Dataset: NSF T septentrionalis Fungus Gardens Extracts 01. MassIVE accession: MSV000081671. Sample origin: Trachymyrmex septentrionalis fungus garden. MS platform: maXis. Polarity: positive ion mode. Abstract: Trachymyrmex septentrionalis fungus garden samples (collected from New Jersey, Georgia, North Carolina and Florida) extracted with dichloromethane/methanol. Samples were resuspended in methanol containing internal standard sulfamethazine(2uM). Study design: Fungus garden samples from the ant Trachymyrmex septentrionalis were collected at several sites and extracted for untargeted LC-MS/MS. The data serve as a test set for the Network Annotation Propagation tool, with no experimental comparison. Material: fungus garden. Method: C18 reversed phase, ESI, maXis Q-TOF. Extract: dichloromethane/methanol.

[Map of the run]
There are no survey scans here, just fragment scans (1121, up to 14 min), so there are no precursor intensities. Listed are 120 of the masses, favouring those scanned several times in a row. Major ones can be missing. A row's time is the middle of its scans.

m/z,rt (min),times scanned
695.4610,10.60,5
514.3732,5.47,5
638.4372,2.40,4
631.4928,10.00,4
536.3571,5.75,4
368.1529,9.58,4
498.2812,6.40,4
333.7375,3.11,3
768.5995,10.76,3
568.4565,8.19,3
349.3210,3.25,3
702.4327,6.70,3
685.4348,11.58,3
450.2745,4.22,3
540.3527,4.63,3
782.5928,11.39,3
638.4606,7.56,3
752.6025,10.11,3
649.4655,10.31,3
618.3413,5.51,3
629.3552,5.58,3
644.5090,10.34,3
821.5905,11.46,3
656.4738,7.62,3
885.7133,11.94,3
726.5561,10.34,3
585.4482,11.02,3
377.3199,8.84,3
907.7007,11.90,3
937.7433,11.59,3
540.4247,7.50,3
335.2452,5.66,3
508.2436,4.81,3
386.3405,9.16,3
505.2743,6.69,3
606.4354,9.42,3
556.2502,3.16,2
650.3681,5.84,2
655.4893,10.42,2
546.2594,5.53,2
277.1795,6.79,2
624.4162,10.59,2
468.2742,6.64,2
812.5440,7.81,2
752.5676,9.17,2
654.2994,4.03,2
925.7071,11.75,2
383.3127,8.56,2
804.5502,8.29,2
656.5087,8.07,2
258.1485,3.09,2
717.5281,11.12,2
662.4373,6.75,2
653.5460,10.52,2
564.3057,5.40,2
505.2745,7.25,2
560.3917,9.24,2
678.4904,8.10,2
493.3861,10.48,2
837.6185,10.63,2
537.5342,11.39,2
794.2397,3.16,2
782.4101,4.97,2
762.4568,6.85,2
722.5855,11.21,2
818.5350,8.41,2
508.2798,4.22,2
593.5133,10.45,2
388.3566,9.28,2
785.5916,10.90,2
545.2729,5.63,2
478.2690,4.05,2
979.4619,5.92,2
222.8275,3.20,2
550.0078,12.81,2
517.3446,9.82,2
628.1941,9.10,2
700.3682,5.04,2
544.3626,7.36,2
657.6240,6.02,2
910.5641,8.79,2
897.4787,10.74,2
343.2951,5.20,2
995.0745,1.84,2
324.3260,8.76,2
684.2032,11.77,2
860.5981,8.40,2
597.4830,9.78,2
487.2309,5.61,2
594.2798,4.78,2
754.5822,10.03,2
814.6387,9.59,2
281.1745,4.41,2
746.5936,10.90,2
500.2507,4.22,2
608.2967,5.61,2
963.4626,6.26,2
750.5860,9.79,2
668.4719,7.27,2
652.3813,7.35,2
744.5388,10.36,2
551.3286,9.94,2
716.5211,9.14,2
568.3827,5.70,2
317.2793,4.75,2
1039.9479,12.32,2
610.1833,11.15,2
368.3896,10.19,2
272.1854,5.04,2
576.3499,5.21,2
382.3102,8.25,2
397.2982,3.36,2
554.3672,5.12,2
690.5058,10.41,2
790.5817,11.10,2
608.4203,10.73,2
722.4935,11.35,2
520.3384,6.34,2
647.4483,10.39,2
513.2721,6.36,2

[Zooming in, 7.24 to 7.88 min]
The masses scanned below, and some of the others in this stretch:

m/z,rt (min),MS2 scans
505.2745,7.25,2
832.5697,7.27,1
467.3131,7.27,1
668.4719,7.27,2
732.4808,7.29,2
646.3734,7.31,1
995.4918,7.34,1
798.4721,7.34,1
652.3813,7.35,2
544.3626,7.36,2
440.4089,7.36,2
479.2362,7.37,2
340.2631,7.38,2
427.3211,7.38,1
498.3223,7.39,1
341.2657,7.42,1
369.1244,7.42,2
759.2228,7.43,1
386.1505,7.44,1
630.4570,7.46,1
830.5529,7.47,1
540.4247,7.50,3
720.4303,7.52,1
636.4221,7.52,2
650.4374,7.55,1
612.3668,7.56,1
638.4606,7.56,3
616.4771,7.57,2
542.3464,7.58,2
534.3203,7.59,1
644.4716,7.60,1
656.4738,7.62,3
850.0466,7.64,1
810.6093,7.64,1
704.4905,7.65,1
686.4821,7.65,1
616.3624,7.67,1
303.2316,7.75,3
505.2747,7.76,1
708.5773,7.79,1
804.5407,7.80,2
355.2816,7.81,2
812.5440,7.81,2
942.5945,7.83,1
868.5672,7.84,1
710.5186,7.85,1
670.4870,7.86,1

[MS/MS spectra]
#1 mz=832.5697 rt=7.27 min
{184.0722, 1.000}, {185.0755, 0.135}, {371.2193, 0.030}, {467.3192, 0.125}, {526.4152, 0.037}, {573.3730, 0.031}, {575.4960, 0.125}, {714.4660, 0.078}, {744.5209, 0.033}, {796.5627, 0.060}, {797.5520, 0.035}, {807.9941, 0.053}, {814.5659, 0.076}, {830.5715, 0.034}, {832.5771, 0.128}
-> Likely formula C44H82NO11P ([M+H]+, ion C44H83NO11P+). (p = 0.74). Class: Glycerophospholipids.
Peak assignments: m/z 184.0722 C5H15NO4P+
Possible structures for C44H82NO11P [M+H]+ (probability): p-isopgf2-pc, CCCCCCCCCCCCCCCC(=O)OCC(COP(=O)([O-])OCC[N+](C)(C)C)OC(=O)CCCC=CCC1C(O)CC(O)C1C=CC(O)CCCCC, p=0.18; not listed, p=0.82

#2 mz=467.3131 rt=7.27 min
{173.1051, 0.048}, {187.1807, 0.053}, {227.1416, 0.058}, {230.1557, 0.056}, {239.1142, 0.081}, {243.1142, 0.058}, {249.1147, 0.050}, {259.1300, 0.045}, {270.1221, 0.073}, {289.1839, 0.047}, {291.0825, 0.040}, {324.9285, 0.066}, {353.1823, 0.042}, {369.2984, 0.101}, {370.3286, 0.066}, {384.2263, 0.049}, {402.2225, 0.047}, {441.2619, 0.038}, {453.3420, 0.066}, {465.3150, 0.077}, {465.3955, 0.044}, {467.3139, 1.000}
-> Ion formula probably C30H43O4+. A better scan would help confirm this.

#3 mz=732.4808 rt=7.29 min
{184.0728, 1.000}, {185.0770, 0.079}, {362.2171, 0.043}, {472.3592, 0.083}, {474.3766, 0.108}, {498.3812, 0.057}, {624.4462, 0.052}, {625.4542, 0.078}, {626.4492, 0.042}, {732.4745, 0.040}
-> Probably PS 32:2, C38H70NO10P, as [M+H]+. (p = 0.74).
Peak assignments: m/z 732.4745 C38H71NO10P+ precursor; m/z 474.3766 C26H52NO6+; m/z 362.2171 C17H32NO7+; m/z 184.0728 C5H15NO4P+

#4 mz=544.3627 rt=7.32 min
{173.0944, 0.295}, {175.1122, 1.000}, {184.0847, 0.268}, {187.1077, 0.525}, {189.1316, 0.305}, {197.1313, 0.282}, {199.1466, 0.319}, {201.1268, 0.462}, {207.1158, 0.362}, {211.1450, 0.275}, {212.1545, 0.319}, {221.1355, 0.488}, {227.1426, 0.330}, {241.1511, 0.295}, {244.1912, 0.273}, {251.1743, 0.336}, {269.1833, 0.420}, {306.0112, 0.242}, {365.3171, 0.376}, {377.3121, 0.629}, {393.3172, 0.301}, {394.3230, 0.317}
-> Ion formula probably C32H50NO6+. A better scan would help confirm this.

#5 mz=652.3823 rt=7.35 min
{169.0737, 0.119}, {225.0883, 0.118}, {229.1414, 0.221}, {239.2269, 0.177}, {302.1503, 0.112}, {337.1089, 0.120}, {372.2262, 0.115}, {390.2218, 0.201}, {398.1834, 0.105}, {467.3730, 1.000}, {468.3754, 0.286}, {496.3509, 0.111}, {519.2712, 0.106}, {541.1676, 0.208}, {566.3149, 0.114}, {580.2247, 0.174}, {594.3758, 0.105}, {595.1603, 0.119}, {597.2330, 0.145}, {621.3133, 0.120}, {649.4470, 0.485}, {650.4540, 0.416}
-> Probably PS 25:1;O, C31H58NO11P, as [M+H]+.

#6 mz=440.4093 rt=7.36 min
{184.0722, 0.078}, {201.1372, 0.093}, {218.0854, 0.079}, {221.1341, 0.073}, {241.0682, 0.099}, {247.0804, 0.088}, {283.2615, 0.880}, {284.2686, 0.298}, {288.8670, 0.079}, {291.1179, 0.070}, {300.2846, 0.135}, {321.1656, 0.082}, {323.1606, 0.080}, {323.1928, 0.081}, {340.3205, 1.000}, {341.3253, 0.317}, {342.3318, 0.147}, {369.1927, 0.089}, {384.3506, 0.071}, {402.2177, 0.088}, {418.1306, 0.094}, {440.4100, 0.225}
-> Ion formula probably C27H54NO3+. (p = 0.89).
Peak assignments: m/z 440.4100 C27H54NO3+ precursor; m/z 340.3205 C21H42NO2+ loss of C6H12O; m/z 283.2615 C18H35O2+ loss of C9H19NO

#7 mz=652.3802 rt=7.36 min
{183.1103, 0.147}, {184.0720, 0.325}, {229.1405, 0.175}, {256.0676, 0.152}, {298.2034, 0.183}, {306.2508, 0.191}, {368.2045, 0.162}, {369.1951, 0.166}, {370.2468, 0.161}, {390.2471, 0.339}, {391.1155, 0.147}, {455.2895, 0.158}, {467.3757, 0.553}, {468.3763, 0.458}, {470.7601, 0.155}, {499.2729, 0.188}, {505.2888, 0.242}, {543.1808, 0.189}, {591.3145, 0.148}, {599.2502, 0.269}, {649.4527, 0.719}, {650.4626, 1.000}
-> Ion formula probably C31H59NO11P+. A better scan would help confirm this.

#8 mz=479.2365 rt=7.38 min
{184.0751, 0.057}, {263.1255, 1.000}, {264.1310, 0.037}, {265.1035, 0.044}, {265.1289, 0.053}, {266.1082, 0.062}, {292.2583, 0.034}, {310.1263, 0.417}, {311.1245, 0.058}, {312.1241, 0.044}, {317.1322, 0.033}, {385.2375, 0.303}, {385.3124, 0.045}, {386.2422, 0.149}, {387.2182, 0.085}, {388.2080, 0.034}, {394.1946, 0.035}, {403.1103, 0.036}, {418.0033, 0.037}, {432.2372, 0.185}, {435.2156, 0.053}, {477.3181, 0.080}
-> Ion formula probably C22H36N2NaO8+. (p = 0.64).
Peak assignments: m/z 311.1245 C14H19N2O6+ loss of C8H17NaO2; m/z 310.1263 C13H21NNaO6+ loss of C9H15NO2; m/z 263.1255 C13H20NaO4+; m/z 184.0751 C12H10NO+

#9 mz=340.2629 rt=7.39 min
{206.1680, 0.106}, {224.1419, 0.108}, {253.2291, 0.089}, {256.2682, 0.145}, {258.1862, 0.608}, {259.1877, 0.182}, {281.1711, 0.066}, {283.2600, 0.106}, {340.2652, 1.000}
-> The ion is C23H34NO+. A better scan would help confirm this.

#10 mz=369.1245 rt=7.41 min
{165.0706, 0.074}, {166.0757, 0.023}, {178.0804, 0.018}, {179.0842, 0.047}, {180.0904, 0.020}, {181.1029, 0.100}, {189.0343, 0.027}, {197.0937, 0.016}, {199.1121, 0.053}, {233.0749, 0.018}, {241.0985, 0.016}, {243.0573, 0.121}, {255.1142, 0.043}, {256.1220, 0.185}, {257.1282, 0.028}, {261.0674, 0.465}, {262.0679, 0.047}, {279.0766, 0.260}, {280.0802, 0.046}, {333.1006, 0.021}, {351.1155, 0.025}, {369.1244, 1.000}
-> Likely formula C21H21O4P ([M+H]+, ion C21H22O4P+). (p = 0.98). Class: Organic phosphoric acids and derivatives.
Peak assignments: m/z 369.1244 C21H22O4P+ precursor; m/z 351.1155 C21H20O3P+ loss of H2O; m/z 279.0766 C14H16O4P+ loss of C7H6; m/z 261.0674 C14H14O3P+ loss of C7H8O; m/z 199.1121 C14H15O+ loss of C7H7O3P; m/z 165.0706 C13H9+
Possible structures for C21H21O4P [M+H]+ (probability): Tris(4-methylphenyl) phosphate, Cc1ccc(OP(=O)(Oc2ccc(C)cc2)Oc2ccc(C)cc2)cc1, p=0.23; Tri-o-tolyl phosphate, Cc1ccccc1OP(=O)(Oc1ccccc1C)Oc1ccccc1C, p=0.13; Tri-m-Tolyl Phosphate, Cc1cccc(OP(=O)(Oc2cccc(C)c2)Oc2cccc(C)c2)c1, p=0.12; not listed, p=0.52

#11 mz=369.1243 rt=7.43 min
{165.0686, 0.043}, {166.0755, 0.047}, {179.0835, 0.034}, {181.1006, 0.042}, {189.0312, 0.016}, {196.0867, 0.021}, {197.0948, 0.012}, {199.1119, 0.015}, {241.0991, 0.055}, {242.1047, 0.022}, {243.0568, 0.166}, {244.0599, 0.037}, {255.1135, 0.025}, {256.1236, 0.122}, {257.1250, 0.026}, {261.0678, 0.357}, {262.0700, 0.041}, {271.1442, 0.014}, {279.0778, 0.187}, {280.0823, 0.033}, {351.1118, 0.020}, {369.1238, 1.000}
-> The ion is C21H22O4P+. (p = 1.00). Class: Organic phosphoric acids and derivatives.
Peak assignments: m/z 369.1238 C21H22O4P+ precursor; m/z 279.0778 C14H16O4P+ loss of C7H6; m/z 261.0678 C14H14O3P+ loss of C7H8O; m/z 256.1236 C20H16+•; m/z 199.1119 C14H15O+ loss of C7H7O3P; m/z 189.0312 C7H10O4P+ loss of C14H12; m/z 181.1006 C14H13+ loss of C7H9O4P

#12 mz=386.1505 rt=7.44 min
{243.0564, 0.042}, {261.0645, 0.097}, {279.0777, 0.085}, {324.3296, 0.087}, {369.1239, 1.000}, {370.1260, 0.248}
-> Comes out with scan 10, and the two masses fit one molecule, C21H21O4P, as [M+H]+ there and [M+NH4]+ here. That would make the ion C21H25NO4P+.
Peak assignments: m/z 369.1239 C21H22O4P+ loss of NH3; m/z 279.0777 C14H16O4P+ loss of C7H9N
Possible structures for C21H21O4P [M+NH4]+ (probability): Tri-m-Tolyl Phosphate, Cc1cccc(OP(=O)(Oc2cccc(C)c2)Oc2cccc(C)c2)c1, p=0.06; Tris(4-methylphenyl) phosphate, Cc1ccc(OP(=O)(Oc2ccc(C)cc2)Oc2ccc(C)cc2)cc1, p=0.04; not listed, p=0.90

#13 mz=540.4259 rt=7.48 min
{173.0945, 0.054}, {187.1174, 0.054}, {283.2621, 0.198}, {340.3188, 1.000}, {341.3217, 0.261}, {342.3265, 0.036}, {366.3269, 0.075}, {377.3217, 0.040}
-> Ion formula probably C31H58NO6+. A better scan would help confirm this.

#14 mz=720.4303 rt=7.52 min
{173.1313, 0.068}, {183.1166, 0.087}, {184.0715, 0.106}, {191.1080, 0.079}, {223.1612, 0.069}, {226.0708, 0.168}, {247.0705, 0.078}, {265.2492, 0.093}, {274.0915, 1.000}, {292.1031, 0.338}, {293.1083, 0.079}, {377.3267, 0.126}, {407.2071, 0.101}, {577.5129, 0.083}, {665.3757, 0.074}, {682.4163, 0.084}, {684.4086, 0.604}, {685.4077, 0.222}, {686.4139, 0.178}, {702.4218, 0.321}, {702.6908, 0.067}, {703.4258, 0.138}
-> Ion formula probably C39H62NO11+. (p = 0.57).
Peak assignments: m/z 702.4218 C39H60NO10+ loss of H2O; m/z 684.4086 C39H58NO9+ loss of 2 H2O; m/z 682.4163 C36H60NO11+ loss of C3H2; m/z 407.2071 C22H31O7+; m/z 377.3267 C21H45O5+; m/z 292.1031 C11H18NO8+; m/z 274.0915 C11H16NO7+; m/z 226.0708 C10H12NO5+; m/z 183.1166 C14H15+

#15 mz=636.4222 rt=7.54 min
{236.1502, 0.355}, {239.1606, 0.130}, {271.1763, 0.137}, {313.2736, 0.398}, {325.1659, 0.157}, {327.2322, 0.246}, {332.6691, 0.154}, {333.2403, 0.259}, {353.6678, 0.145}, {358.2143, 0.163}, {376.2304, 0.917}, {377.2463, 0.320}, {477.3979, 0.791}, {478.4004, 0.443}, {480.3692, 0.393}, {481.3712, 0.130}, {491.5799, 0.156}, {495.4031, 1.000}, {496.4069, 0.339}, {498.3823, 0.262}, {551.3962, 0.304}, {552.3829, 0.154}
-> Ion formula probably C32H63NO9P+. (p = 0.57). Class: Glycerophospholipids.
Peak assignments: m/z 552.3829 C31H55NO5P+; m/z 495.4031 C30H55O5+ loss of C2H8NO4P; m/z 480.3692 C28H50NO5+; m/z 478.4004 C26H57NO4P+ loss of C6H6O5; m/z 377.2463 C19H38O5P+; m/z 358.2143 C18H33NO4P+; m/z 327.2322 C22H31O2+; m/z 325.1659 C17H25O6+; m/z 313.2736 C19H37O3+; m/z 236.1502 C10H22NO5+

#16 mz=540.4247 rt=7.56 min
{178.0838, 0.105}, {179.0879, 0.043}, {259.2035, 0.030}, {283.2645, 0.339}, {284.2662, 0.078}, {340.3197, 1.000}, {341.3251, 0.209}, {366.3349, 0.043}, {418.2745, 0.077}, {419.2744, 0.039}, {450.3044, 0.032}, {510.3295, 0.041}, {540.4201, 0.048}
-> Ion formula probably C31H58NO6+. A better scan would help confirm this. (p = 0.78).
Peak assignments: m/z 540.4201 C31H58NO6+ precursor; m/z 366.3349 C23H44NO2+ loss of C8H14O4; m/z 340.3197 C21H42NO2+

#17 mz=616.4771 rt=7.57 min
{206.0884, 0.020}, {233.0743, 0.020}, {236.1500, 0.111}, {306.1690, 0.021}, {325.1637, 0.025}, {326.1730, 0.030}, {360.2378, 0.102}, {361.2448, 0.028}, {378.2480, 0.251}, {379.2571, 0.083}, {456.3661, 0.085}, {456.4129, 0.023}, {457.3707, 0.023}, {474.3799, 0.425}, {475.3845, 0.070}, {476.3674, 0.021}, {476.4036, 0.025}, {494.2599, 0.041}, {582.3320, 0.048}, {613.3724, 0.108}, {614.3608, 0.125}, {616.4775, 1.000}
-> Ranked ion formulas (unconfirmed): C34H66NO8+ 0.57. If C34H66NO8+: assigned ions: 474.3799 C26H52NO6+, 456.3661 C26H50NO5+, 378.2480 C18H36NO7+, 360.2378 C18H34NO6+, 325.1637 C17H25O6+, 306.1690 C17H24NO4+, 236.1500 C10H22NO5+. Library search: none.

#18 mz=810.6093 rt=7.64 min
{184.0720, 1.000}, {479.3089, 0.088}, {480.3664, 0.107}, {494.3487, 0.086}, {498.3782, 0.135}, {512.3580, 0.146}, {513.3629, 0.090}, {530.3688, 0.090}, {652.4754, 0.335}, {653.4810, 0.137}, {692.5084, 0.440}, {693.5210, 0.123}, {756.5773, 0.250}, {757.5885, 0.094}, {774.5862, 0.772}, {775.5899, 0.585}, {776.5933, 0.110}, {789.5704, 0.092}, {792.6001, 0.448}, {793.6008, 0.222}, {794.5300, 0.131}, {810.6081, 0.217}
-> Losses from the precursor: H2O to 792.6001, 2 H2O to 774.5862, 3 H2O to 756.5773. No formula scored well. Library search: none.

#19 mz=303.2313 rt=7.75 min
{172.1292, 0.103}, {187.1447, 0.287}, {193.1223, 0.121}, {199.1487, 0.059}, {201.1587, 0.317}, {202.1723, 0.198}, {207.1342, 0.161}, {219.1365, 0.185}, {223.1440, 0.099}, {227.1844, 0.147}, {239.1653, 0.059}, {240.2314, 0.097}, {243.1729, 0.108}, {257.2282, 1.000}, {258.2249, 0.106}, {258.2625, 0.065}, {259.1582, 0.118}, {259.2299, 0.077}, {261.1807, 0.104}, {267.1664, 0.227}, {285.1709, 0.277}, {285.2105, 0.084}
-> Likely formula C20H30O2 ([M+H]+, ion C20H31O2+).

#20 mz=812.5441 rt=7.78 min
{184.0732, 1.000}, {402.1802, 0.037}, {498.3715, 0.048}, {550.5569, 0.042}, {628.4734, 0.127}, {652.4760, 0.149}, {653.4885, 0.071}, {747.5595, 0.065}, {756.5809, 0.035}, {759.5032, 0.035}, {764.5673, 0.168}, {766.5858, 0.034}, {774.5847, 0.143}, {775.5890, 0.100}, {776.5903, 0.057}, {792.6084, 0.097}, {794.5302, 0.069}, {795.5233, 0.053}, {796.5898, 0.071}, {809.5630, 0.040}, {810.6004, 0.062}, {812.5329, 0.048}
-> A weak lead: PC 36:5;O2, C44H78NO10P, [M+H]+. (p = 0.60).
Peak assignments: m/z 794.5302 C44H77NO9P+ loss of H2O; m/z 653.4885 C38H70O6P+ loss of C6H9NO4; m/z 628.4734 C42H62NO3+; m/z 550.5569 C36H72NO2+; m/z 498.3715 C28H53NO4P+; m/z 184.0732 C5H15NO4P+

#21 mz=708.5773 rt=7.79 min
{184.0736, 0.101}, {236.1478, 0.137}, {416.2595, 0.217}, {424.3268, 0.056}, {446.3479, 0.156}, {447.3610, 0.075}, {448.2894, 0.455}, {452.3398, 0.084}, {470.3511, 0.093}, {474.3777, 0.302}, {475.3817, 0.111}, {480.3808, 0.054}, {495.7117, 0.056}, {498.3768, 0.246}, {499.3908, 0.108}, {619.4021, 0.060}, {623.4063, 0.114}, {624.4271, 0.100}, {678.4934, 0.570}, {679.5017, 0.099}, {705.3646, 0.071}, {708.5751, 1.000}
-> Ion formula probably C42H78NO7+.

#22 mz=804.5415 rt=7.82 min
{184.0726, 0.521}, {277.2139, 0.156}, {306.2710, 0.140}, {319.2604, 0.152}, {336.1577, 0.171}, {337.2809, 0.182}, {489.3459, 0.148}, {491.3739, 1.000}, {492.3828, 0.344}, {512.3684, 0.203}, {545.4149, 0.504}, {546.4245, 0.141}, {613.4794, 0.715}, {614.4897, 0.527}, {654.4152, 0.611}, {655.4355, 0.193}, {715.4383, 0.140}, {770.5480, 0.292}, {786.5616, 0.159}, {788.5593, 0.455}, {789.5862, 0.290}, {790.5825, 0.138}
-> Ion formula probably C42H79NO11P+. A better scan would help confirm this. (p = 0.75).
Peak assignments: m/z 715.4383 C37H66NO10P+•; m/z 614.4897 C35H69NO5P+ loss of C7H10O6; m/z 512.3684 C25H55NO7P+; m/z 492.3828 C26H55NO5P+; m/z 491.3739 C30H51O5+; m/z 489.3459 C29H47NO5+•; m/z 184.0726 C5H15NO4P+

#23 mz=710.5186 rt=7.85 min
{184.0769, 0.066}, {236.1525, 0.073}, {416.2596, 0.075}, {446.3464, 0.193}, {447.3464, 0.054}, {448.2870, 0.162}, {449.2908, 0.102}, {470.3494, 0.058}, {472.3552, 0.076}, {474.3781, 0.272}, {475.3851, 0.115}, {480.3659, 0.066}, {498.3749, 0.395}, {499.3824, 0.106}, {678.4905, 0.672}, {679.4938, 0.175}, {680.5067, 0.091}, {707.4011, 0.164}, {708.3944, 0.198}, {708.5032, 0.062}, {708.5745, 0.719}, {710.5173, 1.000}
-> Losses from the precursor: CH2O to 680.5067, CH4O to 678.4905. No formula scored well. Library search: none.

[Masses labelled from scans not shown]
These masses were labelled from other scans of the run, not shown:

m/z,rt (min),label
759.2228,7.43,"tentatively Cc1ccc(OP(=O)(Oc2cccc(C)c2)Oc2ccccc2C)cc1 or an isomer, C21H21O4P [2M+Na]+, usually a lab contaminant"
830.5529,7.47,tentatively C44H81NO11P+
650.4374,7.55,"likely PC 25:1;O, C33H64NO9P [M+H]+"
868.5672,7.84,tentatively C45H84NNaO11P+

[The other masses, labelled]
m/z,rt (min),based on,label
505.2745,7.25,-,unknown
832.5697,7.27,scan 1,probably C44H82NO11P [M+H]+
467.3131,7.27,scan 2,tentatively C30H43O4+
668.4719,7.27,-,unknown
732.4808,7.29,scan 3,"likely PS 32:2, C38H70NO10P [M+H]+"
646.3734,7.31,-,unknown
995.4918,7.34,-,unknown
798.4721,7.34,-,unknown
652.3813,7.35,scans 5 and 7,"likely PS 25:1;O, C31H58NO11P [M+H]+"
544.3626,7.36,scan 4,tentatively C32H50NO6+
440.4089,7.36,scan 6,tentatively C27H54NO3+
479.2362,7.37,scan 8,tentatively C22H36N2NaO8+
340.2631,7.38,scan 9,probably C23H34NO+
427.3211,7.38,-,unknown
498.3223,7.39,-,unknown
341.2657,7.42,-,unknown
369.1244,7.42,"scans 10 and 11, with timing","probably [M+H]+ of the molecule that gives 759.2228 (tentatively Cc1ccc(OP(=O)(Oc2cccc(C)c2)Oc2ccccc2C)cc1 or an isomer), usually a lab contaminant"
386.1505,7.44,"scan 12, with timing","probably [M+NH4]+ of the molecule that gives 759.2228 (tentatively Cc1ccc(OP(=O)(Oc2cccc(C)c2)Oc2ccccc2C)cc1 or an isomer), usually a lab contaminant"
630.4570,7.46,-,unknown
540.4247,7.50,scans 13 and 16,tentatively C31H58NO6+
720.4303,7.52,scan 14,tentatively C39H62NO11+
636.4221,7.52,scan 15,tentatively C32H63NO9P+
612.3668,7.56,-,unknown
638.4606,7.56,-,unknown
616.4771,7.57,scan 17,unknown
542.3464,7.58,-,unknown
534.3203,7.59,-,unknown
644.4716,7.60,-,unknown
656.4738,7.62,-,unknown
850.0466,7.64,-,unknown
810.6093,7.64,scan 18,unknown
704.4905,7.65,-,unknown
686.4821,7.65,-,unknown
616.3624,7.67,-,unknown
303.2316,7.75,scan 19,probably C20H30O2 [M+H]+
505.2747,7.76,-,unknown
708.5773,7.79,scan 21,tentatively C42H78NO7+
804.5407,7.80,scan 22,tentatively C42H79NO11P+
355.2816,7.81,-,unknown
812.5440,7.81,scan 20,"tentatively PC 36:5;O2, C44H78NO10P [M+H]+"
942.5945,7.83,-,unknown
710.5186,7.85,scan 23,unknown
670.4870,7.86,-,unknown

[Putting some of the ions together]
- At 7.43 min, 3 masses probably come from one molecule, tentatively Cc1ccc(OP(=O)(Oc2cccc(C)c2)Oc2ccccc2C)cc1 or an isomer (C21H21O4P), usually a lab contaminant: 759.2228 [2M+Na]+, 369.1244 [M+H]+ and 386.1505 [M+NH4]+.